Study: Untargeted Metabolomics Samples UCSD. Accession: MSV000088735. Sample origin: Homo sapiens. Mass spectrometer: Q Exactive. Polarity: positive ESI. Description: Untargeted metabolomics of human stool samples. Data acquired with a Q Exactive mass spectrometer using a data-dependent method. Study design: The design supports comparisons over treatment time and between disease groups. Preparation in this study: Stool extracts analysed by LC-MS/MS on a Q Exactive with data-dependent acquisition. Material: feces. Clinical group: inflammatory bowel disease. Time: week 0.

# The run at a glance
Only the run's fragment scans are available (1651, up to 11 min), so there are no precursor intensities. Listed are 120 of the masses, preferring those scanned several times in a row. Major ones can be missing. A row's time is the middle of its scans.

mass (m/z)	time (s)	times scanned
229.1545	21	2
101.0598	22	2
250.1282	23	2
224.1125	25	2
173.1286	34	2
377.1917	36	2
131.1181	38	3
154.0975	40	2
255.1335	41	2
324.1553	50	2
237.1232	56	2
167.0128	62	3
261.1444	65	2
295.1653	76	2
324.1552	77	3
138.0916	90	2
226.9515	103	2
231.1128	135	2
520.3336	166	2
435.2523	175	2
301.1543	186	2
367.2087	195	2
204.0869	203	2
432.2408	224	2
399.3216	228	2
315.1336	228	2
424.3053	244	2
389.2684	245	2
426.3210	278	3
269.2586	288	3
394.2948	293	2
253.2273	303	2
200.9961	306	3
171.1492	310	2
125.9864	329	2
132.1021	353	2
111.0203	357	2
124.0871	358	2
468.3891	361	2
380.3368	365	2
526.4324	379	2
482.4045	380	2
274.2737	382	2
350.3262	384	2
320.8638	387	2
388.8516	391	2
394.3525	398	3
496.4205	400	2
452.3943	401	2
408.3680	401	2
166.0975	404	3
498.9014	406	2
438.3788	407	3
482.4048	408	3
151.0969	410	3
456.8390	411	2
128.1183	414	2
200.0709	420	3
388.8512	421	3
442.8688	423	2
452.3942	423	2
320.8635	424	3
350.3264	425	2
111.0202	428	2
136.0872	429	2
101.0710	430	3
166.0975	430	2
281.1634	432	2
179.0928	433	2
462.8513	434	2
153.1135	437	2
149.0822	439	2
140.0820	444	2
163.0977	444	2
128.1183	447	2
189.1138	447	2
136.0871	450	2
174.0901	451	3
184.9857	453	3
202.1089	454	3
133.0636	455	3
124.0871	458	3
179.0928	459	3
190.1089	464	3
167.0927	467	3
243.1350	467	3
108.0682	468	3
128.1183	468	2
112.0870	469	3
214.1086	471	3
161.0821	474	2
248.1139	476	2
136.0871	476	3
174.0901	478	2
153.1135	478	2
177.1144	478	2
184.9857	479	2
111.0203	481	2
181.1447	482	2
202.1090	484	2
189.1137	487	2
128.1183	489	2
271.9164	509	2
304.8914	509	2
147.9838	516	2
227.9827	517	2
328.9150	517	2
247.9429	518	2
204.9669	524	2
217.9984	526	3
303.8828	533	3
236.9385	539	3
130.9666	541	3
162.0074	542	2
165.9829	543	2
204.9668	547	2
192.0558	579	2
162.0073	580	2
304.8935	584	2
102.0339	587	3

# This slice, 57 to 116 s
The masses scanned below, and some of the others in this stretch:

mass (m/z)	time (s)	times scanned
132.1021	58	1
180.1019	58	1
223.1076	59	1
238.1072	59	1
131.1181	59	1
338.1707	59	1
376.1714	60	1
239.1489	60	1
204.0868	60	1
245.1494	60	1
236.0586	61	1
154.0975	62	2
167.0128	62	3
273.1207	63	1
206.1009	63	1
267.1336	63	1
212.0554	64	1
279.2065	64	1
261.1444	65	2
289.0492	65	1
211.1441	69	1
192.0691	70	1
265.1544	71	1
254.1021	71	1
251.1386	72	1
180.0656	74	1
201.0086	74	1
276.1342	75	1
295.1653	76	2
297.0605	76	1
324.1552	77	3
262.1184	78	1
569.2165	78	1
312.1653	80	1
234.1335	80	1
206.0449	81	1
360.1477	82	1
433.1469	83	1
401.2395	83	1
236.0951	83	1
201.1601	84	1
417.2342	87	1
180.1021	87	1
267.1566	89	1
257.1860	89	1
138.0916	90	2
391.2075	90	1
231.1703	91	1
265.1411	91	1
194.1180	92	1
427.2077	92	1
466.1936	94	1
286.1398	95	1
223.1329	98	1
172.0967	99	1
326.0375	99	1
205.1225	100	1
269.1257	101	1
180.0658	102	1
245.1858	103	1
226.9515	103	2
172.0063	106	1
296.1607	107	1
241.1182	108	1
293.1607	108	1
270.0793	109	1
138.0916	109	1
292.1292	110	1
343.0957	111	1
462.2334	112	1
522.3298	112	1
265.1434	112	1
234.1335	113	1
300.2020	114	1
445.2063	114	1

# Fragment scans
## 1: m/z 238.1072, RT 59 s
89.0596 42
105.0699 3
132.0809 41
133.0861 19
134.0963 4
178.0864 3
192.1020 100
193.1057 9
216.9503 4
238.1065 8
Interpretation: C12H16NO4+; most likely C12H15NO4 as [M+H]+. No structure assigned. Confidence 0.99. Likely class: Carboxylic acids and derivatives.
Peak assignments: 238.1065 precursor; 192.1020 C11H14NO2+; 132.0809 C9H10N+; 89.0596 C4H9O2+

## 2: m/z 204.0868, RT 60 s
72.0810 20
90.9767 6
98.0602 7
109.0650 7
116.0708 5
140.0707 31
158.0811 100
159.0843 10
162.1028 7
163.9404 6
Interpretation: The ion is C8H14NO5+. Confidence 1.00. Likely class: Carboxylic acids and derivatives.
Peak assignments: 158.0811 C7H12NO3+; 140.0707 C7H10NO2+; 116.0708 C5H10NO2+; 109.0650 C7H9O+; 98.0602 C5H8NO+; 72.0810 C4H10N+

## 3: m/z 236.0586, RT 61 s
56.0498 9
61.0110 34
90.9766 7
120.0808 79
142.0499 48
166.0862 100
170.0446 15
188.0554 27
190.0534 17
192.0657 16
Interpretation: Tentative composition C8H14NO5S+. The call may need more than this one scan. Confidence 0.76.
Peak assignments: 190.0534 C7H12NO3S+; 188.0554 C7H10NO5+; 170.0446 C7H8NO4+; 142.0499 C6H8NO3+; 120.0808 C8H10N+; 61.0110 C2H5S+; 56.0498 C3H6N+
Chance of each structure for C8H13NO5S [M+H]+: 2-[(2-carboxyacetyl)amino]-4-methylsulfanylbutanoic acid, CSCCC(NC(=O)CC(=O)O)C(=O)O (in silico), p=11%; not listed, p=89%

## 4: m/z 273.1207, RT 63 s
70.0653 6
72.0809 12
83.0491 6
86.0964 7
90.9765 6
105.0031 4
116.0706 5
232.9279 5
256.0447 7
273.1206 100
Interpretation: Tentatively Caffeoyl putrescin, NCCCCNC(=O)C=Cc1ccc(O)c(O)c1 (C13H18N2O3, [M+Na]+). Confidence 0.58. Likely class: Cinnamic acids and derivatives. Another ion of the same compound would help confirm this.
Peak assignments: 273.1206 precursor; 116.0706 C5H10NO2+; 86.0964 C5H12N+; 83.0491 C5H7O+; 72.0809 C4H10N+; 70.0653 C4H8N+

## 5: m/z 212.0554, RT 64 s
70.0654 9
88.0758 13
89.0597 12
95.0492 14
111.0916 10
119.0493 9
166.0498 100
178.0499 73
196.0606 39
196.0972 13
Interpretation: C9H10NO5+; most likely C9H9NO5 as [M+H]+. No structure assigned.

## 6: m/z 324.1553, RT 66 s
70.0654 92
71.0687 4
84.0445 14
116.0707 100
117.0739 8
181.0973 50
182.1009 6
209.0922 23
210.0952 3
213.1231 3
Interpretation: C15H22N3O5+; most likely C15H21N3O5 as [M+H]+. No structure assigned. Confidence 0.97.
Peak assignments: 209.0922 C10H13N2O3+; 181.0973 C9H13N2O2+; 116.0707 C5H10NO2+; 84.0445 C4H6NO+; 70.0654 C4H8N+
Chance of each structure: O=C1CCC(C(=O)N2CCCC2C(=O)N2CCCC2C(=O)O)N1 as [M+H]+ (in silico), p=23%; Glu-Pro-Pro, NC(CCC(=O)O)C(=O)N1CCCC1C(=O)N1CCCC1C(=O)O as [M+H-H2O]+, p=5%; not listed, p=72%

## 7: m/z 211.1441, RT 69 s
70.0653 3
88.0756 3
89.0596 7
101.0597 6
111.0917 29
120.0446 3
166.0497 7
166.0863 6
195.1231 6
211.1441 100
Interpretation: Tentative composition C11H19N2O2+. Confidence 0.83.
Peak assignments: 211.1441 precursor; 166.0863 C9H12NO2+; 111.0917 C6H11N2+; 101.0597 C5H9O2+; 88.0756 C4H10NO+; 70.0653 C4H8N+

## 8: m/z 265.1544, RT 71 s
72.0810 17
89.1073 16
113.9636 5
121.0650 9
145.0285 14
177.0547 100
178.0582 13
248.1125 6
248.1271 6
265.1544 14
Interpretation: Feruloylputrescine, COc1cc(C=CC(=O)NCCCCN)ccc1O or a close isomer (C14H20N2O3, [M+H]+). Confidence 0.97. Likely class: Cinnamic acids and derivatives.
Peak assignments: 265.1544 precursor; 177.0547 C10H9O3+; 145.0285 C9H5O2+; 121.0650 C8H9O+; 89.1073 C4H13N2+; 72.0810 C4H10N+
Chance of each structure for C14H20N2O3 [M+H]+: Feruloylputrescine, COc1cc(C=CC(=O)NCCCCN)ccc1O, p=48%; not listed, p=52%

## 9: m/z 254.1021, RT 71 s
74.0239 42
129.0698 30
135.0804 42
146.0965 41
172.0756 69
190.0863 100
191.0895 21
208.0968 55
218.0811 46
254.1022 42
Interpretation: C12H16NO5+; most likely C12H15NO5 as [M+H]+. No structure assigned. Confidence 0.98.
Peak assignments: 254.1022 precursor; 218.0811 C12H12NO3+; 208.0968 C11H14NO3+; 190.0863 C11H12NO2+; 172.0756 C11H10NO+; 146.0965 C10H12N+; 135.0804 C9H11O+; 129.0698 C10H9+; 74.0239 C2H4NO2+
Chance of each structure for C12H15NO5 [M+H]+: 4-amino-2-benzyl-2-hydroxypentanedioic acid, NC(CC(O)(Cc1ccccc1)C(=O)O)C(=O)O, p=19%; not listed, p=81%

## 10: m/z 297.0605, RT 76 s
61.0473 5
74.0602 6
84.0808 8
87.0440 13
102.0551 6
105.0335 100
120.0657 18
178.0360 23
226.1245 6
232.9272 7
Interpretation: Tentative composition C13H13O8+. Confidence 0.55.
Peak assignments: 105.0335 C7H5O+; 87.0440 C4H7O2+

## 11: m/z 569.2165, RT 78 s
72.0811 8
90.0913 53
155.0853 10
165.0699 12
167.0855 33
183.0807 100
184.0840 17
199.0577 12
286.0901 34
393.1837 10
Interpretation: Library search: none. No formula scored well. Mass differences fit C6H8O6 to 393.1837. Fragments with one fitting formula: 155.0853 C12H11+, 90.0913 C4H12NO+, 72.0811 C4H10N+.

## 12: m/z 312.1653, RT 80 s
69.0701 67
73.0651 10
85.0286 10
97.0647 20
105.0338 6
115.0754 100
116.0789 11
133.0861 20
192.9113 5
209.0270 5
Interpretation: C12H26NO8+; most likely C12H22O8 as [M+NH4]+. No structure assigned. Confidence 0.94.
Peak assignments: 133.0861 C6H13O3+; 115.0754 C6H11O2+; 105.0338 C7H5O+; 97.0647 C6H9O+; 85.0286 C4H5O2+; 73.0651 C4H9O+; 69.0701 C5H9+

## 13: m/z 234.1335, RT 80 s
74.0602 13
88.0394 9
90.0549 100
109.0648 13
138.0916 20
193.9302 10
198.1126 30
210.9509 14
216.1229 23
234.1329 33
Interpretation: C10H20NO5+; most likely C10H19NO5 as [M+H]+. No structure assigned. Confidence 0.95.
Peak assignments: 234.1329 precursor; 216.1229 C10H18NO4+; 198.1126 C10H16NO3+; 138.0916 C8H12NO+; 109.0648 C7H9O+; 90.0549 C3H8NO2+; 88.0394 C3H6NO2+; 74.0602 C3H8NO+
Chance of each structure for C10H19NO5 [M+H]+: CC(O)C(C)(C)C(O)C(=O)NCCC(=O)O, p=20%; CCC(C)(CO)C(O)C(=O)NCCC(=O)O (in silico), p=10%; CC(C)(CCO)C(O)C(=O)NCCC(=O)O, p=3%; not listed, p=67%

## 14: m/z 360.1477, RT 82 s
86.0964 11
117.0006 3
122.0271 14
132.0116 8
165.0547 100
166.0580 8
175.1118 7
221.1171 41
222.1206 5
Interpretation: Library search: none. Candidate ion formulas, none certain: C16H26NO6S+ 0.36. Fragments with one fitting formula: 86.0964 C5H12N+.

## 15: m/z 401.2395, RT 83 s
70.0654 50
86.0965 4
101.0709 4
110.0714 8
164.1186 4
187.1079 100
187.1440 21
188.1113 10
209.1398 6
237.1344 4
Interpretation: C18H33N4O6+; most likely C18H32N4O6 as [M+H]+. No structure assigned. Confidence 0.98. Likely class: Polypeptides.
Peak assignments: 209.1398 C10H17N4O+; 187.1440 C9H19N2O2+; 187.1079 C8H15N2O3+; 110.0714 C5H8N3+; 101.0709 C4H9N2O+; 70.0654 C4H8N+
Chance of each structure for C18H32N4O6 [M+H]+: CCC(C)C(NC(=O)C(N)C(C)O)C(=O)N1CCCC1C(=O)NC(C)C(=O)O (in silico), p=8%; CC(C)CC(NC(=O)C(N)C(C)O)C(=O)N1CCCC1C(=O)NC(C)C(=O)O (in silico), p=6%; not listed, p=86%

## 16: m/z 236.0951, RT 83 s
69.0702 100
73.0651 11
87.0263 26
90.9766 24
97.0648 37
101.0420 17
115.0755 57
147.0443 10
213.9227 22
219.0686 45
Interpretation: The ion is C9H18NO4S+. Confidence 1.00. Likely class: Carboxylic acids and derivatives.
Peak assignments: 219.0686 C9H15O4S+; 115.0755 C6H11O2+; 101.0420 C5H9S+; 97.0648 C6H9O+; 87.0263 C4H7S+; 73.0651 C4H9O+; 69.0702 C5H9+

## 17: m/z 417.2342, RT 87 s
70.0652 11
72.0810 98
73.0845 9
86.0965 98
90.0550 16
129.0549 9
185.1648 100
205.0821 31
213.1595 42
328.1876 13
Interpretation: C18H33N4O7+; most likely C18H32N4O7 as [M+H]+. No structure assigned. Confidence 0.96. Likely class: Polypeptides.
Peak assignments: 328.1876 C15H26N3O5+; 213.1595 C11H21N2O2+; 205.0821 C7H13N2O5+; 185.1648 C10H21N2O+; 129.0549 C6H9O3+; 90.0550 C3H8NO2+; 86.0965 C5H12N+; 72.0810 C4H10N+; 70.0652 C4H8N+

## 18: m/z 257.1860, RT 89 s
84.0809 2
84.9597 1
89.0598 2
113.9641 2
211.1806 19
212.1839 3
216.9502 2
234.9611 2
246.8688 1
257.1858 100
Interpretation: The ion is C13H25N2O3+. Confidence 0.99.
Peak assignments: 257.1858 precursor; 211.1806 C12H23N2O+; 84.0809 C5H10N+

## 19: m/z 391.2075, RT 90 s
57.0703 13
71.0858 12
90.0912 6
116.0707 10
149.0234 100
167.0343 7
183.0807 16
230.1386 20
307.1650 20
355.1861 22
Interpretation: Tentative composition C17H31N2O8+. The call may need more than this one scan. Confidence 0.68.
Peak assignments: 355.1861 C17H27N2O6+; 307.1650 C16H23N2O4+; 230.1386 C11H20NO4+; 183.0807 C13H11O+; 167.0343 C8H7O4+; 149.0234 C8H5O3+; 116.0707 C5H10NO2+; 90.0912 C4H12NO+; 71.0858 C5H11+; 57.0703 C4H9+

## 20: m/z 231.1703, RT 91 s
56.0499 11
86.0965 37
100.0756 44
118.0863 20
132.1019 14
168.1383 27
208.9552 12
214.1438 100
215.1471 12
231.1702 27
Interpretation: C11H23N2O3+; most likely C11H22N2O3 as [M+H]+. No structure assigned. Confidence 0.97. Likely class: Carboxylic acids and derivatives.
Peak assignments: 231.1702 precursor; 214.1438 C11H20NO3+; 168.1383 C10H18NO+; 132.1019 C6H14NO2+; 118.0863 C5H12NO2+; 100.0756 C5H10NO+; 86.0965 C5H12N+; 56.0499 C3H6N+
Chance of each structure for C11H22N2O3 [M+H]+: 2-(5-aminopentanoylamino)-4-methylpentanoic acid, CC(C)CC(NC(=O)CCCCN)C(=O)O, p=36%; not listed, p=64%

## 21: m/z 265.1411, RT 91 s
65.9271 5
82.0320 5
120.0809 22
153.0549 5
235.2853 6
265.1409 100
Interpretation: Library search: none. No formula scored well. Fragments with one fitting formula: 120.0809 C8H10N+. Often a marker: 120.0809 (phenylalanine immonium); isomers are possible.

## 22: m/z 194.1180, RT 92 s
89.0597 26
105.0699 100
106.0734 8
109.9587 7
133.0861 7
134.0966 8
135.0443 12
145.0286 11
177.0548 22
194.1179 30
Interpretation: The ion is C11H16NO2+. Confidence 0.96.
Peak assignments: 194.1179 precursor; 135.0443 C8H7O2+; 134.0966 C9H12N+; 105.0699 C8H9+

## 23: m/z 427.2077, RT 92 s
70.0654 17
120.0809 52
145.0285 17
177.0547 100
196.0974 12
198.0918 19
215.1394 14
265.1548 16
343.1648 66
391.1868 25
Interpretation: C20H31N2O8+; most likely C20H30N2O8 as [M+H]+. No structure assigned. Confidence 0.83. Likely class: Carboxylic acids and derivatives. This scan alone may not settle the call.
Peak assignments: 391.1868 C20H27N2O6+; 343.1648 C19H23N2O4+; 265.1548 C14H21N2O3+; 215.1394 C10H19N2O3+; 198.0918 C13H12NO+; 196.0974 C10H14NO3+; 177.0547 C10H9O3+; 145.0285 C9H5O2+; 120.0809 C8H10N+; 70.0654 C4H8N+
Chance of each structure for C20H30N2O8 [M+H]+: CC(C)C(NC(=O)C(Cc1ccccc1)NCC(=O)C(O)C(O)C(O)CO)C(=O)O (in silico), p=11%; not listed, p=89%

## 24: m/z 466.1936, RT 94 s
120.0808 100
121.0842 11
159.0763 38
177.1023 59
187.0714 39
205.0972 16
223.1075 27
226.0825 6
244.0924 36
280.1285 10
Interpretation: [M+H]+ of C20H27N5O8; a weak lead is NC(CCC(=O)O)C(=O)NCC(=O)NCC(=O)NC(Cc1ccccc1)C(=O)NCC(=O)O or something close to it. Confidence 0.52. Likely class: Polypeptides.
Peak assignments: 280.1285 C13H18N3O4+; 244.0924 C9H14N3O5+; 226.0825 C9H12N3O4+; 223.1075 C11H15N2O3+; 205.0972 C11H13N2O2+; 187.0714 C7H11N2O4+; 177.1023 C10H13N2O+; 159.0763 C6H11N2O3+; 120.0808 C8H10N+

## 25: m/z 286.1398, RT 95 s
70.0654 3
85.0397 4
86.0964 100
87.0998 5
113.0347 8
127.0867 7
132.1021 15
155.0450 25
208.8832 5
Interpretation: C12H20N3O5+; most likely C12H19N3O5 as [M+H]+. No structure assigned. Confidence 0.92. Likely class: Carboxylic acids and derivatives.
Peak assignments: 155.0450 C6H7N2O3+; 132.1021 C6H14NO2+; 127.0867 C6H11N2O+; 113.0347 C4H5N2O2+; 86.0964 C5H12N+
Chance of each structure for C12H19N3O5 [M+H]+: CC(C)CC(NC(=O)CCC1NC(=O)NC1=O)C(=O)O, p=26%; not listed, p=74%

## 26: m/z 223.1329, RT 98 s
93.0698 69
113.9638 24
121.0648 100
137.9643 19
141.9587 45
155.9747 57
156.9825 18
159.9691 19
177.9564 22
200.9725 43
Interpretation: The ion is C13H19O3+. Another ion of the same compound would help confirm this. Some main peaks are unassigned, so the spectrum may be mixed.

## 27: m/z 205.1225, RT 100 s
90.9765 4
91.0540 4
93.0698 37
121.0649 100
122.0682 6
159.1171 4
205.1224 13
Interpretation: The ion is C13H17O2+. Confidence 1.00.
Peak assignments: 205.1224 precursor; 121.0649 C8H9O+; 93.0698 C7H9+

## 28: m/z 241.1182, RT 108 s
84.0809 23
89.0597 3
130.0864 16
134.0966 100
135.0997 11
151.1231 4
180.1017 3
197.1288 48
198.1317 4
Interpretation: C11H17N2O4+; most likely C11H16N2O4 as [M+H]+. No structure assigned. Confidence 0.91. Likely class: Carboxylic acids and derivatives.
Peak assignments: 197.1288 C10H17N2O2+; 151.1231 C9H15N2+; 134.0966 C9H12N+; 130.0864 C6H12NO2+; 84.0809 C5H10N+
Chance of each structure for C11H16N2O4 [M+H]+: NC(CCCCn1cccc1C(=O)O)C(=O)O (in silico), p=12%; not listed, p=88%

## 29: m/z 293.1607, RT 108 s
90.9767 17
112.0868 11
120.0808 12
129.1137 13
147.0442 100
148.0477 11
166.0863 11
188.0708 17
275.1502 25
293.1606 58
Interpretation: C14H21N4O3+; most likely C14H20N4O3 as [M+H]+. No structure assigned. Confidence 0.92. Likely class: Cinnamic acids and derivatives.
Peak assignments: 293.1606 precursor; 275.1502 C14H19N4O2+; 188.0708 C11H10NO2+; 166.0863 C9H12NO2+; 147.0442 C9H7O2+; 129.1137 C5H13N4+; 120.0808 C8H10N+; 112.0868 C5H10N3+
Chance of each structure for C14H20N4O3 [M+H]+: N=C(N)NCC(O)CCNC(=O)C=Cc1ccc(O)cc1, p=34%; NC(N)=NCCC(O)CNC(=O)C=Cc1ccc(O)cc1, p=16%; not listed, p=50%

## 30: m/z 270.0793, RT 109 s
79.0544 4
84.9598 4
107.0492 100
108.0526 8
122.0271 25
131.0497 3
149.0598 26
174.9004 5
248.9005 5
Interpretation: C12H16NO4S+; most likely C12H15NO4S as [M+H]+. No structure assigned. Confidence 0.98. Likely class: Carboxylic acids and derivatives.
Peak assignments: 149.0598 C9H9O2+; 122.0271 C3H8NO2S+; 107.0492 C7H7O+; 79.0544 C6H7+
Chance of each structure for C12H15NO4S [M+H]+: NC(CSC(CC(=O)O)c1ccccc1)C(=O)O (in silico), p=21%; not listed, p=79%

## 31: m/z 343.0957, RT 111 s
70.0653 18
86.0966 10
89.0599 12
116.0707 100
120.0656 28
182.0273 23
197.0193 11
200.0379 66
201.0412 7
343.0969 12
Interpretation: C14H19N2O6S+; most likely C14H18N2O6S as [M+H]+. No structure assigned. Confidence 0.94. Likely class: Carboxylic acids and derivatives.
Peak assignments: 343.0969 precursor; 200.0379 C8H10NO3S+; 197.0193 C7H5N2O5+; 182.0273 C8H8NO2S+; 120.0656 C4H10NO3+; 116.0707 C5H10NO2+; 89.0599 C4H9O2+; 86.0966 C5H12N+; 70.0653 C4H8N+

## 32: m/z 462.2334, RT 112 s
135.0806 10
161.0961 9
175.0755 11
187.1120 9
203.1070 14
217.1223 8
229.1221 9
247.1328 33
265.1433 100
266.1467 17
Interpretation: C21H36NO10+; most likely C21H32O10 as [M+NH4]+. No structure assigned. Confidence 0.99. Likely class: Prenol lipids.
Peak assignments: 265.1433 C15H21O4+; 247.1328 C15H19O3+; 229.1221 C15H17O2+; 217.1223 C14H17O2+; 203.1070 C13H15O2+; 187.1120 C13H15O+; 175.0755 C11H11O2+; 161.0961 C11H13O+; 135.0806 C9H11O+
Chance of each structure for C21H32O10 [M+NH4]+: dihydrophaseic acid 4-O-glucoside, CC(C=CC1(O)C2(C)COC1(C)CC(OC1OC(CO)C(O)C(O)C1O)C2)=CC(=O)O, p=28%; CC1C2(OC3OC(CO)C(O)C(O)C3O)CC34CC(=O)OC3(CC(O)C4C)C1(C)CO2, p=5%; not listed, p=67%

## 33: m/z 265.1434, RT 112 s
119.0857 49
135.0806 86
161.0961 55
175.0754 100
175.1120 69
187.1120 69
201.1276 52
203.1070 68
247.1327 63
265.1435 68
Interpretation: The ion is C15H21O4+. Confidence 1.00.
Peak assignments: 265.1435 precursor; 247.1327 C15H19O3+; 203.1070 C13H15O2+; 201.1276 C14H17O+; 187.1120 C13H15O+; 175.1120 C12H15O+; 175.0754 C11H11O2+; 161.0961 C11H13O+; 135.0806 C9H11O+; 119.0857 C9H11+

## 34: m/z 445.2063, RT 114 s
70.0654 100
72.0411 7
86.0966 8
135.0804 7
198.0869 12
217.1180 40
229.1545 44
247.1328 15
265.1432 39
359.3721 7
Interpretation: Elutes with scan 32, and together they fit one molecule, C21H32O10, as [M+NH4]+ there and [M+H]+ here. From this scan alone: Tentative composition C20H30N4NaO6+. Another ion of the same compound would help confirm this. Confidence 0.74.
Peak assignments: 247.1328 C15H19O3+; 229.1545 C11H21N2O3+; 217.1180 C9H17N2O4+; 198.0869 C8H12N3O3+; 135.0804 C9H11O+; 86.0966 C5H12N+; 70.0654 C4H8N+

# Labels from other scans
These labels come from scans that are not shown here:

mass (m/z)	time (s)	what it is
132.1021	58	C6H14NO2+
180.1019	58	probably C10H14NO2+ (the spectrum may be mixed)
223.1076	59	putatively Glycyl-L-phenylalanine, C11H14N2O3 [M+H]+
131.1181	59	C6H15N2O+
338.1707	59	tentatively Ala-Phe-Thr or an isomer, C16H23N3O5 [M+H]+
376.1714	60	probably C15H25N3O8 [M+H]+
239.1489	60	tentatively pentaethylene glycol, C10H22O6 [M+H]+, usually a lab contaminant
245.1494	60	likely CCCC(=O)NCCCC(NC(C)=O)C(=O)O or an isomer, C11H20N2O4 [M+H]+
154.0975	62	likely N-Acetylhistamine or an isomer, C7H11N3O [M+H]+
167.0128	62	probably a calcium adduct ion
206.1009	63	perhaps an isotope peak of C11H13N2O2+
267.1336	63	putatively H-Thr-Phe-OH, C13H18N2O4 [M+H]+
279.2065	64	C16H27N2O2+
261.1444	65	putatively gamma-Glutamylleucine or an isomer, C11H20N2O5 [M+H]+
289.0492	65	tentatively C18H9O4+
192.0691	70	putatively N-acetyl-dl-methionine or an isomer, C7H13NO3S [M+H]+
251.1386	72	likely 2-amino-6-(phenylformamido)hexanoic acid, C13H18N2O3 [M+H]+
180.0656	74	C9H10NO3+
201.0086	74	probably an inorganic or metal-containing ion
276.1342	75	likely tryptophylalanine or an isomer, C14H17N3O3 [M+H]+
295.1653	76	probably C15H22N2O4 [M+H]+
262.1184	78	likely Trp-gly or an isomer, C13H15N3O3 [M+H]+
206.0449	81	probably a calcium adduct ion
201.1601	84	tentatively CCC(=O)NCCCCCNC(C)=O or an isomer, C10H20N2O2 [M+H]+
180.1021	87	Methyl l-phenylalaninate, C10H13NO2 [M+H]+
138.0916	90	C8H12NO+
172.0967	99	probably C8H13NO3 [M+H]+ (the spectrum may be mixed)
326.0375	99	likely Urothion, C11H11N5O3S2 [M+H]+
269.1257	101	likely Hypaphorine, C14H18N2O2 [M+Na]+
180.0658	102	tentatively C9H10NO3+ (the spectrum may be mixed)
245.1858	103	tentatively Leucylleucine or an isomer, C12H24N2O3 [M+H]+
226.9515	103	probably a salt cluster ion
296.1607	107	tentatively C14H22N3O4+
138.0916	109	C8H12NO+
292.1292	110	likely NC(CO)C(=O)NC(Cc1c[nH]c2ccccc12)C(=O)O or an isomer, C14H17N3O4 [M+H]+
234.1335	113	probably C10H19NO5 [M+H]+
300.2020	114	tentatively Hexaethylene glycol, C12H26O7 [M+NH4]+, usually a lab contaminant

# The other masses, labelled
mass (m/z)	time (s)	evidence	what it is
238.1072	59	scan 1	probably C12H15NO4 [M+H]+
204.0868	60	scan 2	C8H14NO5+
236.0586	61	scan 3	tentatively C8H14NO5S+
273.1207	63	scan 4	tentatively Caffeoyl putrescin, C13H18N2O3 [M+Na]+
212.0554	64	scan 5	probably C9H9NO5 [M+H]+
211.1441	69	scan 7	tentatively C11H19N2O2+
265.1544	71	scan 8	Feruloylputrescine or an isomer, C14H20N2O3 [M+H]+
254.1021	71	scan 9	probably C12H15NO5 [M+H]+
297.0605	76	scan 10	tentatively C13H13O8+
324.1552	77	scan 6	probably C15H21N3O5 [M+H]+
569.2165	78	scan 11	unassigned
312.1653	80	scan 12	probably C12H22O8 [M+NH4]+
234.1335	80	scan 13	probably C10H19NO5 [M+H]+
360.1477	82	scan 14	unassigned
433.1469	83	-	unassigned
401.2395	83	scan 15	probably C18H32N4O6 [M+H]+
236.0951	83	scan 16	C9H18NO4S+
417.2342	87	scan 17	probably C18H32N4O7 [M+H]+
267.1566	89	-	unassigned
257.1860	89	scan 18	C13H25N2O3+
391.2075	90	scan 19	tentatively C17H31N2O8+
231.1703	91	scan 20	probably C11H22N2O3 [M+H]+
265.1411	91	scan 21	unassigned
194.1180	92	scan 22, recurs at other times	C11H16NO2+ (perhaps background, or a peak's tail)
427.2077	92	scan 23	probably C20H30N2O8 [M+H]+
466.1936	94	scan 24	tentatively NC(CCC(=O)O)C(=O)NCC(=O)NCC(=O)NC(Cc1ccccc1)C(=O)NCC(=O)O or an isomer, C20H27N5O8 [M+H]+
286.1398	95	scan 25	probably C12H19N3O5 [M+H]+
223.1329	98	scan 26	probably C13H19O3+ (the spectrum may be mixed)
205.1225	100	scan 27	C13H17O2+
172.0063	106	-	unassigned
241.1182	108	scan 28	probably C11H16N2O4 [M+H]+
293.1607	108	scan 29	probably C14H20N4O3 [M+H]+
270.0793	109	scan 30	probably C12H15NO4S [M+H]+
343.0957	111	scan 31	probably C14H18N2O6S [M+H]+
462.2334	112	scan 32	probably C21H32O10 [M+NH4]+
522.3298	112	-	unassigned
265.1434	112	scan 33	C15H21O4+
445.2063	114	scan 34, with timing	tentatively C20H30N4NaO6+, though it may just be [M+H]+ of the molecule that gives 462.2334 (C21H32O10)